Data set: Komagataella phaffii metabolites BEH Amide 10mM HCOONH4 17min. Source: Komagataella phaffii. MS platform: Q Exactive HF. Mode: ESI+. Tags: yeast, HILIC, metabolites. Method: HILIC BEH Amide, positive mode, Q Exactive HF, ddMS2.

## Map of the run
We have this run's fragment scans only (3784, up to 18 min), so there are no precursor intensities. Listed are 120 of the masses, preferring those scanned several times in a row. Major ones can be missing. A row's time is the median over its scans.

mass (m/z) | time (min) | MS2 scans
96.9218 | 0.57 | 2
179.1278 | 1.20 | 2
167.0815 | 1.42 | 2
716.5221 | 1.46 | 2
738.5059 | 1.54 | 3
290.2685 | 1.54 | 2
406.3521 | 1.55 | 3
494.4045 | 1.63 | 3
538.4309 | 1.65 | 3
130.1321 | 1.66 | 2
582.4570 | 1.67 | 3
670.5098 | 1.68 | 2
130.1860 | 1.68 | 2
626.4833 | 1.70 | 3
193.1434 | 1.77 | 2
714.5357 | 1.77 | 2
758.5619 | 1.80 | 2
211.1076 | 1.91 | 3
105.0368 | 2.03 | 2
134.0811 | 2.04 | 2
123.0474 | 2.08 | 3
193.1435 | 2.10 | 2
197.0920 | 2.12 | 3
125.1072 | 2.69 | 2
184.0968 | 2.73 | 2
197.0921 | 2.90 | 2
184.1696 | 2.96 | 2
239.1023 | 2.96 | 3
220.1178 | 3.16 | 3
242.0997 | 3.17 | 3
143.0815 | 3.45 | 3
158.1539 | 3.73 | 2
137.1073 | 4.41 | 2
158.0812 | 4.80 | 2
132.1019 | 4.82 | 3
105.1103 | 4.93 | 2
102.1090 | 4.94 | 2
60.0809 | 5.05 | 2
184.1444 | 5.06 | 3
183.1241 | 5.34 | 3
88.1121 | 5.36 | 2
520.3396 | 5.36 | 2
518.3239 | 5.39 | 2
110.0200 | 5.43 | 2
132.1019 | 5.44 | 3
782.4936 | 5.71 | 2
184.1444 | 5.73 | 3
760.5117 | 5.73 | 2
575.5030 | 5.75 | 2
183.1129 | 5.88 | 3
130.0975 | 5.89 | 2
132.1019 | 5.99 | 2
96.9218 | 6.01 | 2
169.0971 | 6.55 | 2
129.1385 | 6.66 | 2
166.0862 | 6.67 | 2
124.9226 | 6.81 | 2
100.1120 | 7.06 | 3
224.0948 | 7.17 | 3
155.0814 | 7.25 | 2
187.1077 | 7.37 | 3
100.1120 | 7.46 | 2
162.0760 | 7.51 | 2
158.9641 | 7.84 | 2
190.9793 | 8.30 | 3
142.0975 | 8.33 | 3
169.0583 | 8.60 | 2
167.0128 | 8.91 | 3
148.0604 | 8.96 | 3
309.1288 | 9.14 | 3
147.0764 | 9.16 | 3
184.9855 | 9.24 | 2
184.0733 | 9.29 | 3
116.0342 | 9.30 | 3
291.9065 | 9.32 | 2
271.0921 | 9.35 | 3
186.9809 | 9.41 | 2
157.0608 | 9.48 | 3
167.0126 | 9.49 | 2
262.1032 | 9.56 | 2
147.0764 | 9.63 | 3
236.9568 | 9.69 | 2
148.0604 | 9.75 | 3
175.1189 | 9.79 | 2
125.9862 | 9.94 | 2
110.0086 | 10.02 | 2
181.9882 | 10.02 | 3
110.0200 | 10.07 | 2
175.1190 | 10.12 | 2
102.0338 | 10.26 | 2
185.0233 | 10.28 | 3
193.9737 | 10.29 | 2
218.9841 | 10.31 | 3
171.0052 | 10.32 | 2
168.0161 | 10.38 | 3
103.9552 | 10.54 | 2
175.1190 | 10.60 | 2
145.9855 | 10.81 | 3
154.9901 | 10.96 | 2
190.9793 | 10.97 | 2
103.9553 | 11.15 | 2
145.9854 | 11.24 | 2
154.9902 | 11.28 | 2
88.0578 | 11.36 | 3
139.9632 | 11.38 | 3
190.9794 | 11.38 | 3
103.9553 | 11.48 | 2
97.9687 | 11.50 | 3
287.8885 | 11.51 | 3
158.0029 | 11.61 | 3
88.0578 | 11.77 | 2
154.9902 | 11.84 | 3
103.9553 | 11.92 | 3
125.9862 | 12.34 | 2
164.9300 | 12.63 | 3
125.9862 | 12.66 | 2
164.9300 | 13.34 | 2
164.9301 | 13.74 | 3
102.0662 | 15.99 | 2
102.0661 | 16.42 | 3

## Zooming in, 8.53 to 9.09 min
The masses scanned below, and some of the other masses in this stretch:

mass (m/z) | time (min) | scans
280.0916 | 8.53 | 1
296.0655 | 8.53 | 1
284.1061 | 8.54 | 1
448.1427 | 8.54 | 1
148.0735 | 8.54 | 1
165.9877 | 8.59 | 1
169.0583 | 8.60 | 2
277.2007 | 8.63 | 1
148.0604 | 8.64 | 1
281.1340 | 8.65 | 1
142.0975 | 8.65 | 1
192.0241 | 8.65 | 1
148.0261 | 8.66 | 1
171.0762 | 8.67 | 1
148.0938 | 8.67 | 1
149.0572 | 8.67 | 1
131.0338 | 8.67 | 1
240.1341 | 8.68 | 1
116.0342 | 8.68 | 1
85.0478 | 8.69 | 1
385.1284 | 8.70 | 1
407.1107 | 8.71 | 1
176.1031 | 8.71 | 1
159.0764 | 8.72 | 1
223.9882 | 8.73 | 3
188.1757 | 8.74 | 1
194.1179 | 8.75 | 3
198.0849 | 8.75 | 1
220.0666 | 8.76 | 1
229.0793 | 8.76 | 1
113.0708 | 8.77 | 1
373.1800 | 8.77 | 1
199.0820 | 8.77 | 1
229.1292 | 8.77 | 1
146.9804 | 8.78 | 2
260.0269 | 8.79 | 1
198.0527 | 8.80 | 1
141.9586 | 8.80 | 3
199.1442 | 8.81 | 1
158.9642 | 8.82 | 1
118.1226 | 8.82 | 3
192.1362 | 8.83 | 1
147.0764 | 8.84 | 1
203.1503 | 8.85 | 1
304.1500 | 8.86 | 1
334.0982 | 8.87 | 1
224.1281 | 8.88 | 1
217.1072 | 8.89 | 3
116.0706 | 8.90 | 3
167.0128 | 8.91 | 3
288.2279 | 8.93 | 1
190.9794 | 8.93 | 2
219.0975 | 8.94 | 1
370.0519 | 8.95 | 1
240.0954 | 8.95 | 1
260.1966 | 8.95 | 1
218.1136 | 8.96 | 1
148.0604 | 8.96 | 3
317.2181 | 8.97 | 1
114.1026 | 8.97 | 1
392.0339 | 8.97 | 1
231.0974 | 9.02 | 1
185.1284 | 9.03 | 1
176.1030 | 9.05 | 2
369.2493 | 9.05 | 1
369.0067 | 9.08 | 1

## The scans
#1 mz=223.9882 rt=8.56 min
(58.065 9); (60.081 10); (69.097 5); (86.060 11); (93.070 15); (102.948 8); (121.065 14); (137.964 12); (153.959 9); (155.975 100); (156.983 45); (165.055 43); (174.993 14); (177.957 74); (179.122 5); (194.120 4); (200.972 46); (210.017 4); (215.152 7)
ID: Likely inorganic or metal-containing ion. Estimated probability 0.80.

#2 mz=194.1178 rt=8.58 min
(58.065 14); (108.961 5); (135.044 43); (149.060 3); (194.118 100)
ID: C11H16NO2+; most likely C11H15NO2 as [M+H]+. No structure assigned. Estimated probability 0.79.
Fragment ions:
- 58.065: C3H8N+
- 135.044: C8H7O2+ (C3H9N lost)
- 149.060: C9H9O2+ (C2H7N lost)
- 194.118: C11H16NO2+ (precursor)
Candidates for C11H15NO2 [M+H]+, with the chance of each:
- 1,3-Benzodioxolylbutanamine, CCC(N)Cc1ccc2c(c1)OCO2, p=14%
- 3-[[ethyl(methyl)amino]methyl]benzoic acid, CCN(C)Cc1cccc(C(=O)O)c1, p=3%
- not listed, p=83%

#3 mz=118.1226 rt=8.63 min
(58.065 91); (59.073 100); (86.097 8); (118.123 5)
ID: C6H16NO+; most likely C6H15NO as [M+H]+. No structure assigned. Estimated probability 0.79.
Fragment ions:
- 58.065: C3H8N+ (C3H8O lost)
- 86.097: C5H12N+ (CH4O lost)
- 118.123: C6H16NO+ (precursor)
Candidates for C6H16NO [M]+, with the chance of each:
- 2-methylcholine, CC(O)C[N+](C)(C)C, p=12%
- 3-hydroxypropyl(trimethyl)azanium, C[N+](C)(C)CCCO, p=4%
- not listed, p=84%

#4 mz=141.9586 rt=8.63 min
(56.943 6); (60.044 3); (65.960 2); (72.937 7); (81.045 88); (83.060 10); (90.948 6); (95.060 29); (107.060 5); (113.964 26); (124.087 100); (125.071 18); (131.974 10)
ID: Likely inorganic or metal-containing ion. Estimated probability 0.80.

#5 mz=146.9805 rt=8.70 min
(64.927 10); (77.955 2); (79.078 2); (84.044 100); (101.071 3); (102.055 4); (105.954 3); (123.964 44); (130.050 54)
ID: Likely inorganic or metal-containing ion. A better scan would help confirm this. Estimated probability 0.76.

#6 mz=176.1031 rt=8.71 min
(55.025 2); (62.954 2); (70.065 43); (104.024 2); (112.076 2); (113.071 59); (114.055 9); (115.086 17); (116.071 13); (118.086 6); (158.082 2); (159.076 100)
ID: Putatively Citrulline (C6H13N3O3, [M+H]+): NC(=O)NCCCC(N)C(=O)O.
Fragment ions:
- 70.065: C4H8N+
- 113.071: C5H9N2O+ (CH5NO2 lost)
- 114.055: C5H8NO2+ (CH6N2O lost)
- 115.086: C5H11N2O+ (CH3NO2 lost)
- 116.071: C5H10NO2+ (CH4N2O lost)
- 118.086: C5H12NO2+ (CH2N2O lost)
- 159.076: C6H11N2O3+ (NH3 lost)

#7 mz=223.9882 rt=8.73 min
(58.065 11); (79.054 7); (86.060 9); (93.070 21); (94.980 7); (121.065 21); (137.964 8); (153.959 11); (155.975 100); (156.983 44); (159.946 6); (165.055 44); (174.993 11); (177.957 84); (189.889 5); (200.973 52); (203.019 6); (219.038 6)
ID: Likely inorganic or metal-containing ion. Estimated probability 0.80.

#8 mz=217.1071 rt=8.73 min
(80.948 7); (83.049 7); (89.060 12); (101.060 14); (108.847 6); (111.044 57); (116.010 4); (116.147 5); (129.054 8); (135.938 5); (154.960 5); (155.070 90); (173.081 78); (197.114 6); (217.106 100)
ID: Tentatively Lactone G (AA-DEG), O=C1CCCCC(=O)OCCOCCO1 or a related isomer (C10H16O5, [M+H]+). Estimated probability 0.60.
Fragment ions:
- 83.049: C5H7O+
- 89.060: C4H9O2+
- 101.060: C5H9O2+
- 111.044: C6H7O2+
- 129.054: C6H9O3+ (C4H8O2 lost)
- 155.070: C8H11O3+ (C2H6O2 lost)
- 173.081: C8H13O4+ (C2H4O lost)
- 217.106: C10H17O5+ (precursor)
Candidates for C10H16O5 [M+H]+, with the chance of each:
- Lactone G (AA-DEG), O=C1CCCCC(=O)OCCOCCO1, p=30%
- not listed, p=70%

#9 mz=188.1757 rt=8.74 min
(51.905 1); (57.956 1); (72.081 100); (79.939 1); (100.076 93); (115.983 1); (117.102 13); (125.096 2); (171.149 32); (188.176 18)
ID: Likely N1-Acetylspermidine, CC(=O)NCCCNCCCCN (C9H21N3O, [M+H]+). Estimated probability 0.71.
Fragment ions:
- 72.081: C4H10N+
- 100.076: C5H10NO+ (C4H12N2 lost)
- 117.102: C5H13N2O+ (C4H9N lost)
- 171.149: C9H19N2O+ (NH3 lost)
- 188.176: C9H22N3O+ (precursor)
Candidates for C9H21N3O [M+H]+, with the chance of each:
- N1-Acetylspermidine, CC(=O)NCCCNCCCCN, p=71%
- not listed, p=29%

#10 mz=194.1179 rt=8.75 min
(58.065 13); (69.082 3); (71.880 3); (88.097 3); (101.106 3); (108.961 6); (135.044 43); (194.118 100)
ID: C11H16NO2+; most likely C11H15NO2 as [M+H]+. No structure assigned. Estimated probability 0.74.
Fragment ions:
- 58.065: C3H8N+
- 135.044: C8H7O2+ (C3H9N lost)
- 194.118: C11H16NO2+ (precursor)
Candidates for C11H15NO2 [M+H]+, with the chance of each:
- 1,3-Benzodioxolylbutanamine, CCC(N)Cc1ccc2c(c1)OCO2, p=12%
- not listed, p=88%

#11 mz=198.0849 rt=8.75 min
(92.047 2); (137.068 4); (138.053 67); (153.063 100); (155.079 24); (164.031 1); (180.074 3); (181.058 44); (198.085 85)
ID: Appears at about the same time as scan 6, and the two masses fit one molecule, C6H13N3O3, as [M+H]+ there and [M+Na]+ here. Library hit: Citrulline; C6H13N3O3; [M+Na]+; NC(=O)NCCCC(N)C(=O)O.
Fragment ions:
- 92.047: C4H7NNa+
- 137.068: C5H10N2NaO+ (CH3NO2 lost)
- 138.053: C5H9NNaO2+ (CH4N2O lost)
- 153.063: C5H10N2NaO2+ (CH3NO lost)
- 155.079: C5H12N2NaO2+ (HNCO lost)
- 180.074: C6H11N3NaO2+ (H2O lost)
- 181.058: C6H10N2NaO3+ (NH3 lost)
- 198.085: C6H13N3NaO3+ (precursor)

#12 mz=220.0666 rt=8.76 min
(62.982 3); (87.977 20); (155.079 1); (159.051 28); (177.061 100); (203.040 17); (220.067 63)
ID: Appears at about the same time as scan 6, and the two masses fit one molecule, C6H13N3O3, as [M+H]+ there and [M+2Na-H]+ here. Going by this scan only: Losses from the precursor: NH3 to 203.040, HNCO to 177.061. No confident formula. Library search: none.

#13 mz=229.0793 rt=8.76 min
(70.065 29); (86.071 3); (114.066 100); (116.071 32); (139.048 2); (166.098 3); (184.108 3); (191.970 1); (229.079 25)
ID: By mass alone: 116.071 C5H10NO2+, 70.065 C4H8N+. No confident formula. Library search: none.

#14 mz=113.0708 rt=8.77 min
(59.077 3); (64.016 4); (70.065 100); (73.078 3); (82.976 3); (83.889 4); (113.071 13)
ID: Ion formula C5H9N2O+; adduct and structure open. Possibly formed in the source. Estimated probability 0.98.
Fragment ions:
- 70.065: C4H8N+ (HNCO lost)
- 113.071: C5H9N2O+ (precursor)

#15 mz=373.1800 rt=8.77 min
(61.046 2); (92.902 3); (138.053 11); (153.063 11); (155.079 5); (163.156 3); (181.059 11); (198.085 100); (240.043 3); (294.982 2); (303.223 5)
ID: Appears at about the same time as scan 6, and the two masses fit one molecule, C6H13N3O3, as [M+H]+ there and [2M+Na]+ here. So this ion is probably C12H26N6NaO6+.
Fragment ions:
- 138.053: C5H9NNaO2+
- 153.063: C5H10N2NaO2+
- 155.079: C5H12N2NaO2+
- 181.059: C6H10N2NaO3+
- 198.085: C6H13N3NaO3+

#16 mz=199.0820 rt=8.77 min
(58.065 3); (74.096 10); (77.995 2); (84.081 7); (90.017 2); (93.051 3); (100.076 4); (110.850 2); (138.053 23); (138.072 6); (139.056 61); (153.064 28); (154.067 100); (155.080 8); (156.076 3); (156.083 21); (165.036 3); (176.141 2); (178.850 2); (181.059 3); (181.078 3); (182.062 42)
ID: No confident formula. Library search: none.

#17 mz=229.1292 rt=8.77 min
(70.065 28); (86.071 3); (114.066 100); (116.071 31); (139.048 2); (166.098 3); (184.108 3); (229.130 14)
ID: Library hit: N(delta)-(5-Methyl-4-oxo-2-imidazolin-2-yl)ornithine; C9H16N4O3; [M+H]+; CC1N=C(NCCCC(N)C(=O)O)NC1=O. The isomer Cc1[nH]c(NCCCC(N)C(=O)O)nc1O fits about as well. Compound class: Organic acids and derivatives > Carboxylic acids and derivatives.
Fragment ions:
- 70.065: C4H8N+
- 86.071: C3H8N3+
- 114.066: C4H8N3O+
- 166.098: C8H12N3O+ (CH5NO2 lost)
- 184.108: C8H14N3O2+ (CH3NO lost)
- 229.130: C9H17N4O3+ (precursor)

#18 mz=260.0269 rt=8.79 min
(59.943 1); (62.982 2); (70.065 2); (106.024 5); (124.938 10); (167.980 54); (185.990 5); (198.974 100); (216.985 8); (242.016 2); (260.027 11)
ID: Likely inorganic or metal-containing ion. Estimated probability 0.80.

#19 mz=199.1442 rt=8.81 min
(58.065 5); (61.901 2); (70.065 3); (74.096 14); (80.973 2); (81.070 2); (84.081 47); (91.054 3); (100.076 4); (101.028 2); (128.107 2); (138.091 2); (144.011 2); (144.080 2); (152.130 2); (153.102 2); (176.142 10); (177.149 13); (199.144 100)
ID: Best ion formula, uncertain: C10H19N2O2+. Estimated probability 0.79.
Fragment ions:
- 58.065: C3H8N+
- 70.065: C4H8N+
- 74.096: C4H12N+
- 81.070: C6H9+
- 84.081: C5H10N+
- 91.054: C7H7+
- 100.076: C5H10NO+ (C5H9NO lost)
- 128.107: C7H14NO+ (C3H5NO lost)
- 138.091: C8H12NO+ (C2H7NO lost)
- 153.102: C8H13N2O+ (C2H6O lost)
- 199.144: C10H19N2O2+ (precursor)

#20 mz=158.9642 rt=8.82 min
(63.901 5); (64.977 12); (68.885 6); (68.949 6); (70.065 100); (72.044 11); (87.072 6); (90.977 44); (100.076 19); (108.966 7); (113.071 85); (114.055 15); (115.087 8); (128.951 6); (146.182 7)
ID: No confident formula. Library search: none.

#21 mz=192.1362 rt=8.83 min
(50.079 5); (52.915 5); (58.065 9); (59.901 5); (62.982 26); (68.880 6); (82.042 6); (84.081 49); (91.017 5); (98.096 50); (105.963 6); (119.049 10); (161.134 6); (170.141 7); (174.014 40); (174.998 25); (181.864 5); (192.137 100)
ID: By mass alone: 98.096 C6H12N+, 84.081 C5H10N+, 58.065 C3H8N+. No confident formula. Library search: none.

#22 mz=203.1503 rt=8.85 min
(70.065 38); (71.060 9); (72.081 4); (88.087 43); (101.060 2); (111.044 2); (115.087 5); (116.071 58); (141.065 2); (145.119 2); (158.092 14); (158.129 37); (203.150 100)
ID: [M+H]+ of C8H18N4O2; best candidate, uncertain: Symmetric dimethylarginine, CN=C(NC)NCCCC(N)C(=O)O. Estimated probability 0.53. Class: Carboxylic acids and derivatives.
Fragment ions:
- 70.065: C4H8N+
- 71.060: C3H7N2+
- 72.081: C4H10N+
- 88.087: C3H10N3+
- 101.060: C5H9O2+
- 111.044: C6H7O2+
- 115.087: C5H11N2O+ (C3H8N2O lost)
- 116.071: C5H10NO2+ (C3H9N3 lost)
- 158.092: C6H12N3O2+ (C2H7N lost)
- 158.129: C7H16N3O+ (CH3NO lost)
- 203.150: C8H19N4O2+ (precursor)
Candidates for C8H18N4O2 [M+H]+, with the chance of each:
- Symmetric dimethylarginine, CN=C(NC)NCCCC(N)C(=O)O, p=53%
- N,N-dimethylarginine, [H]N=C(NCCCC(N)C(=O)O)N(C)C, p=12%
- not listed, p=35%

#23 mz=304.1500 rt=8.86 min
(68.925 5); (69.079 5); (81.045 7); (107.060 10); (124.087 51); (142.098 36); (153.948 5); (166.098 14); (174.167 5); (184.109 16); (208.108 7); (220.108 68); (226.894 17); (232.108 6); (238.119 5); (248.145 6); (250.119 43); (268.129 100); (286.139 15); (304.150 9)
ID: C12H22N3O6+; most likely C12H21N3O6 as [M+H]+. No structure assigned. Estimated probability 0.97.
Fragment ions:
- 81.045: C4H5N2+
- 107.060: C6H7N2+
- 124.087: C6H10N3+
- 142.098: C6H12N3O+
- 166.098: C8H12N3O+
- 184.109: C8H14N3O2+
- 208.108: C10H14N3O2+
- 220.108: C11H14N3O2+
- 232.108: C12H14N3O2+
- 238.119: C11H16N3O3+
- 250.119: C12H16N3O3+ (3 H2O lost)
- 268.129: C12H18N3O4+ (2 H2O lost)
- 286.139: C12H20N3O5+ (H2O lost)
- 304.150: C12H22N3O6+ (precursor)

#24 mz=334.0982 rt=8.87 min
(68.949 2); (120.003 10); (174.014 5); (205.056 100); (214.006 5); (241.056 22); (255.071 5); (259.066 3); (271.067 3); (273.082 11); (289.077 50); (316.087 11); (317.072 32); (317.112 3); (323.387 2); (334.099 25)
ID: Losses from the precursor: NH3 to 317.072, H2O to 316.087, CH3NO to 289.077, C5H7NO3 to 205.056. Candidate ion formulas, none certain: C17H17N3NaOS+ 0.24. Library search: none.

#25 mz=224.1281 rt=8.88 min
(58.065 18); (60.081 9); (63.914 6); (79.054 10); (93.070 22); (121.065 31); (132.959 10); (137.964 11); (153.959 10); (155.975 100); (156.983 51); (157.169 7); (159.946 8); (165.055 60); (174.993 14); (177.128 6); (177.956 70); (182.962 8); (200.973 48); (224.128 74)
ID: Best ion formula, uncertain: C12H18NO3+. Much of the strong signal is not assigned to this ion.

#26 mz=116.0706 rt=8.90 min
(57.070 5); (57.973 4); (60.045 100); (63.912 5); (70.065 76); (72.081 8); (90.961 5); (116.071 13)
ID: Ion formula C5H10NO2+; adduct and structure open. Estimated probability 1.00. Class: Carboxylic acids and derivatives. Possibly formed in the source.
Fragment ions:
- 57.070: C4H9+ (CHNO2 lost)
- 60.045: C2H6NO+ (C3H4O lost)
- 70.065: C4H8N+ (CH2O2 lost)
- 72.081: C4H10N+ (CO2 lost)
- 116.071: C5H10NO2+ (precursor)

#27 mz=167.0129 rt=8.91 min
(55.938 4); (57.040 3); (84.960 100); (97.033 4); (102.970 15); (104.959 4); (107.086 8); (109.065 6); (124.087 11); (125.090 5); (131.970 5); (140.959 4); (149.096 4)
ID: Reads as calcium adduct ion (CaC5H7N2O2+). Estimated probability 0.54.

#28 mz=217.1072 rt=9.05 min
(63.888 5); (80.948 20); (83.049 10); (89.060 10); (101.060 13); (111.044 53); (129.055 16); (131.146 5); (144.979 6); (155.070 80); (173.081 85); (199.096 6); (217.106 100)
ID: C10H17O5+; most likely C10H16O5 as [M+H]+. No structure assigned. Estimated probability 0.78.
Fragment ions:
- 83.049: C5H7O+
- 89.060: C4H9O2+
- 101.060: C5H9O2+
- 111.044: C6H7O2+
- 129.055: C6H9O3+ (C4H8O2 lost)
- 155.070: C8H11O3+ (C2H6O2 lost)
- 173.081: C8H13O4+ (C2H4O lost)
- 199.096: C10H15O4+ (H2O lost)
- 217.106: C10H17O5+ (precursor)
Candidates, with the chance of each:
- Lactone G (AA-DEG), O=C1CCCCC(=O)OCCOCCO1 as [M+H]+, p=29%
- bis(2-hydroxyethyl) hexanedioate, O=C(CCCCC(=O)OCCO)OCCO as [M+H-H2O]+, p=5%
- not listed, p=66%

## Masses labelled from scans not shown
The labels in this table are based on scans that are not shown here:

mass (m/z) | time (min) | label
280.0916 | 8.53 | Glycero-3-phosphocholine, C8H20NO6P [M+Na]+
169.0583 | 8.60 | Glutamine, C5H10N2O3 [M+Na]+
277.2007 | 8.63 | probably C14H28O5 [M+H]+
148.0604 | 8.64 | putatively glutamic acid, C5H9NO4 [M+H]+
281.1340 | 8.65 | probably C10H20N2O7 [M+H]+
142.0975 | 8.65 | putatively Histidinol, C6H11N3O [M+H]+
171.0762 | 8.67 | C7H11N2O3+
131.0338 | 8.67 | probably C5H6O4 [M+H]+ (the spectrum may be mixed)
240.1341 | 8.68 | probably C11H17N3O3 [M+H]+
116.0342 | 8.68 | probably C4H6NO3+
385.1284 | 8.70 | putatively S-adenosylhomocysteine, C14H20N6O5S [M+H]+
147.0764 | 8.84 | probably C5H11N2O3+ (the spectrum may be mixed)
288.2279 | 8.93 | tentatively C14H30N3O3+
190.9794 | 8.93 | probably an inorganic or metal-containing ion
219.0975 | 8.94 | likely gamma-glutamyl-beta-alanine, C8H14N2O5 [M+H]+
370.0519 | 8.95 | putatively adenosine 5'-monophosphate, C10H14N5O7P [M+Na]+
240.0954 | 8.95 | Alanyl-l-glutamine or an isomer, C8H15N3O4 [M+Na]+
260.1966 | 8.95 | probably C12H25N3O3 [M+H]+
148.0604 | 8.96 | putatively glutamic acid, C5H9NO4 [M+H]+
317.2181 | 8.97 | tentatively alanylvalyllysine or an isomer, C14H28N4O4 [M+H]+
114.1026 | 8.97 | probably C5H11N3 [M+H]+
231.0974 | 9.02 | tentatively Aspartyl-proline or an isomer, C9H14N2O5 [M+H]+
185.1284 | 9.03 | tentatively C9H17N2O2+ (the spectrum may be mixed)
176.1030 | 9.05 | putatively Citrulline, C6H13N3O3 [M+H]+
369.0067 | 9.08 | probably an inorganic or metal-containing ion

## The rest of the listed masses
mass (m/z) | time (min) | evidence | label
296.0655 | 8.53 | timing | probably [M+K]+ of the molecule that gives 280.0916 (Glycero-3-phosphocholine)
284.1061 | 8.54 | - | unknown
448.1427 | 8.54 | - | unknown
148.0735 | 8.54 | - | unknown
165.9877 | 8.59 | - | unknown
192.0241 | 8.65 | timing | probably [M+2Na-H]+ of the molecule that gives 148.0604 (putatively glutamic acid)
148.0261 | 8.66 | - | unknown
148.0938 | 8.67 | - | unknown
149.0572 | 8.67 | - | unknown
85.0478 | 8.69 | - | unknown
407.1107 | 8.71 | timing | probably [M+Na]+ of the molecule that gives 385.1284 (putatively S-adenosylhomocysteine)
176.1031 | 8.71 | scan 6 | putatively Citrulline, C6H13N3O3 [M+H]+
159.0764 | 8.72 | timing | probably [M+H-NH3]+ of the molecule that gives 176.1031 (putatively Citrulline)
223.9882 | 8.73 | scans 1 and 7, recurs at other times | probably an inorganic or metal-containing ion (perhaps background, or a peak's tail)
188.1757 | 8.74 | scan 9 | likely N1-Acetylspermidine, C9H21N3O [M+H]+
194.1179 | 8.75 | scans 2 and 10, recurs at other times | probably C11H15NO2 [M+H]+ (perhaps background, or a peak's tail)
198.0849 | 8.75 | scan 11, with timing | probably [M+Na]+ of the molecule that gives 176.1031 (putatively Citrulline)
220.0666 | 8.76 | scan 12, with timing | probably [M+2Na-H]+ of the molecule that gives 176.1031 (putatively Citrulline)
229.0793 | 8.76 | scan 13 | unknown
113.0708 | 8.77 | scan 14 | C5H9N2O+
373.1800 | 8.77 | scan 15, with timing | probably [2M+Na]+ of the molecule that gives 176.1031 (putatively Citrulline)
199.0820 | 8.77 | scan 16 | unknown
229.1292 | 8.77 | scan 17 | putatively N(delta)-(5-Methyl-4-oxo-2-imidazolin-2-yl)ornithine or an isomer, C9H16N4O3 [M+H]+
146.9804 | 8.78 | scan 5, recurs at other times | probably an inorganic or metal-containing ion (perhaps background, or a peak's tail)
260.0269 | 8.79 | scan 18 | probably an inorganic or metal-containing ion
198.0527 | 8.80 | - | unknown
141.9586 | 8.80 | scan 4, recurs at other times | probably an inorganic or metal-containing ion (perhaps background, or a peak's tail)
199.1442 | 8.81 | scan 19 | tentatively C10H19N2O2+
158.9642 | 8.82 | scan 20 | unknown
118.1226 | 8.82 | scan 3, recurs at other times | probably C6H15NO [M+H]+ (perhaps background, or a peak's tail)
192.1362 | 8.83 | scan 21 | unknown
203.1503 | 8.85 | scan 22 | tentatively Symmetric dimethylarginine, C8H18N4O2 [M+H]+
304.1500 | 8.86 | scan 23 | probably C12H21N3O6 [M+H]+
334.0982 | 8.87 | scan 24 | unknown
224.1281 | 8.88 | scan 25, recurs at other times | tentatively C12H18NO3+ (the spectrum may be mixed) (perhaps background, or a peak's tail)
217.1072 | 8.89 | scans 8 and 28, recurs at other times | tentatively Lactone G (AA-DEG) or an isomer, C10H16O5 [M+H]+, usually a lab contaminant (perhaps background, or a peak's tail)
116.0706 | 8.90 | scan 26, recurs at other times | C5H10NO2+ (perhaps background, or a peak's tail)
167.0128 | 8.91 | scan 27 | probably a calcium adduct ion
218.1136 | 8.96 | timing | probably [M+H]+ of the molecule that gives 240.0954 (Alanyl-l-glutamine or an isomer)
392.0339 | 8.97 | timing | probably [M+2Na-H]+ of the molecule that gives 370.0519 (putatively adenosine 5'-monophosphate)
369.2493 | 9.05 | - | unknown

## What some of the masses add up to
- At 8.53 min, 2 masses probably come from one molecule, Glycero-3-phosphocholine (C8H20NO6P): 280.0916 [M+Na]+ and 296.0655 [M+K]+.
- At 8.64 min, 2 masses probably come from one molecule, putatively glutamic acid (C5H9NO4): 148.0604 [M+H]+ and 192.0241 [M+2Na-H]+.
- At 8.70 min, 2 masses probably come from one molecule, putatively S-adenosylhomocysteine (C14H20N6O5S): 385.1284 [M+H]+ and 407.1107 [M+Na]+.
- At 8.71 min, 5 masses probably come from one molecule, putatively Citrulline (C6H13N3O3): 176.1031 [M+H]+, 198.0849 [M+Na]+, 220.0666 [M+2Na-H]+, 373.1800 [2M+Na]+ and 159.0764 [M+H-NH3]+.
- At 8.95 min, 2 masses probably come from one molecule, putatively adenosine 5'-monophosphate (C10H14N5O7P): 370.0519 [M+Na]+ and 392.0339 [M+2Na-H]+.
- At 8.95 min, 2 masses probably come from one molecule, Alanyl-l-glutamine or an isomer (C8H15N3O4): 240.0954 [M+Na]+ and 218.1136 [M+H]+.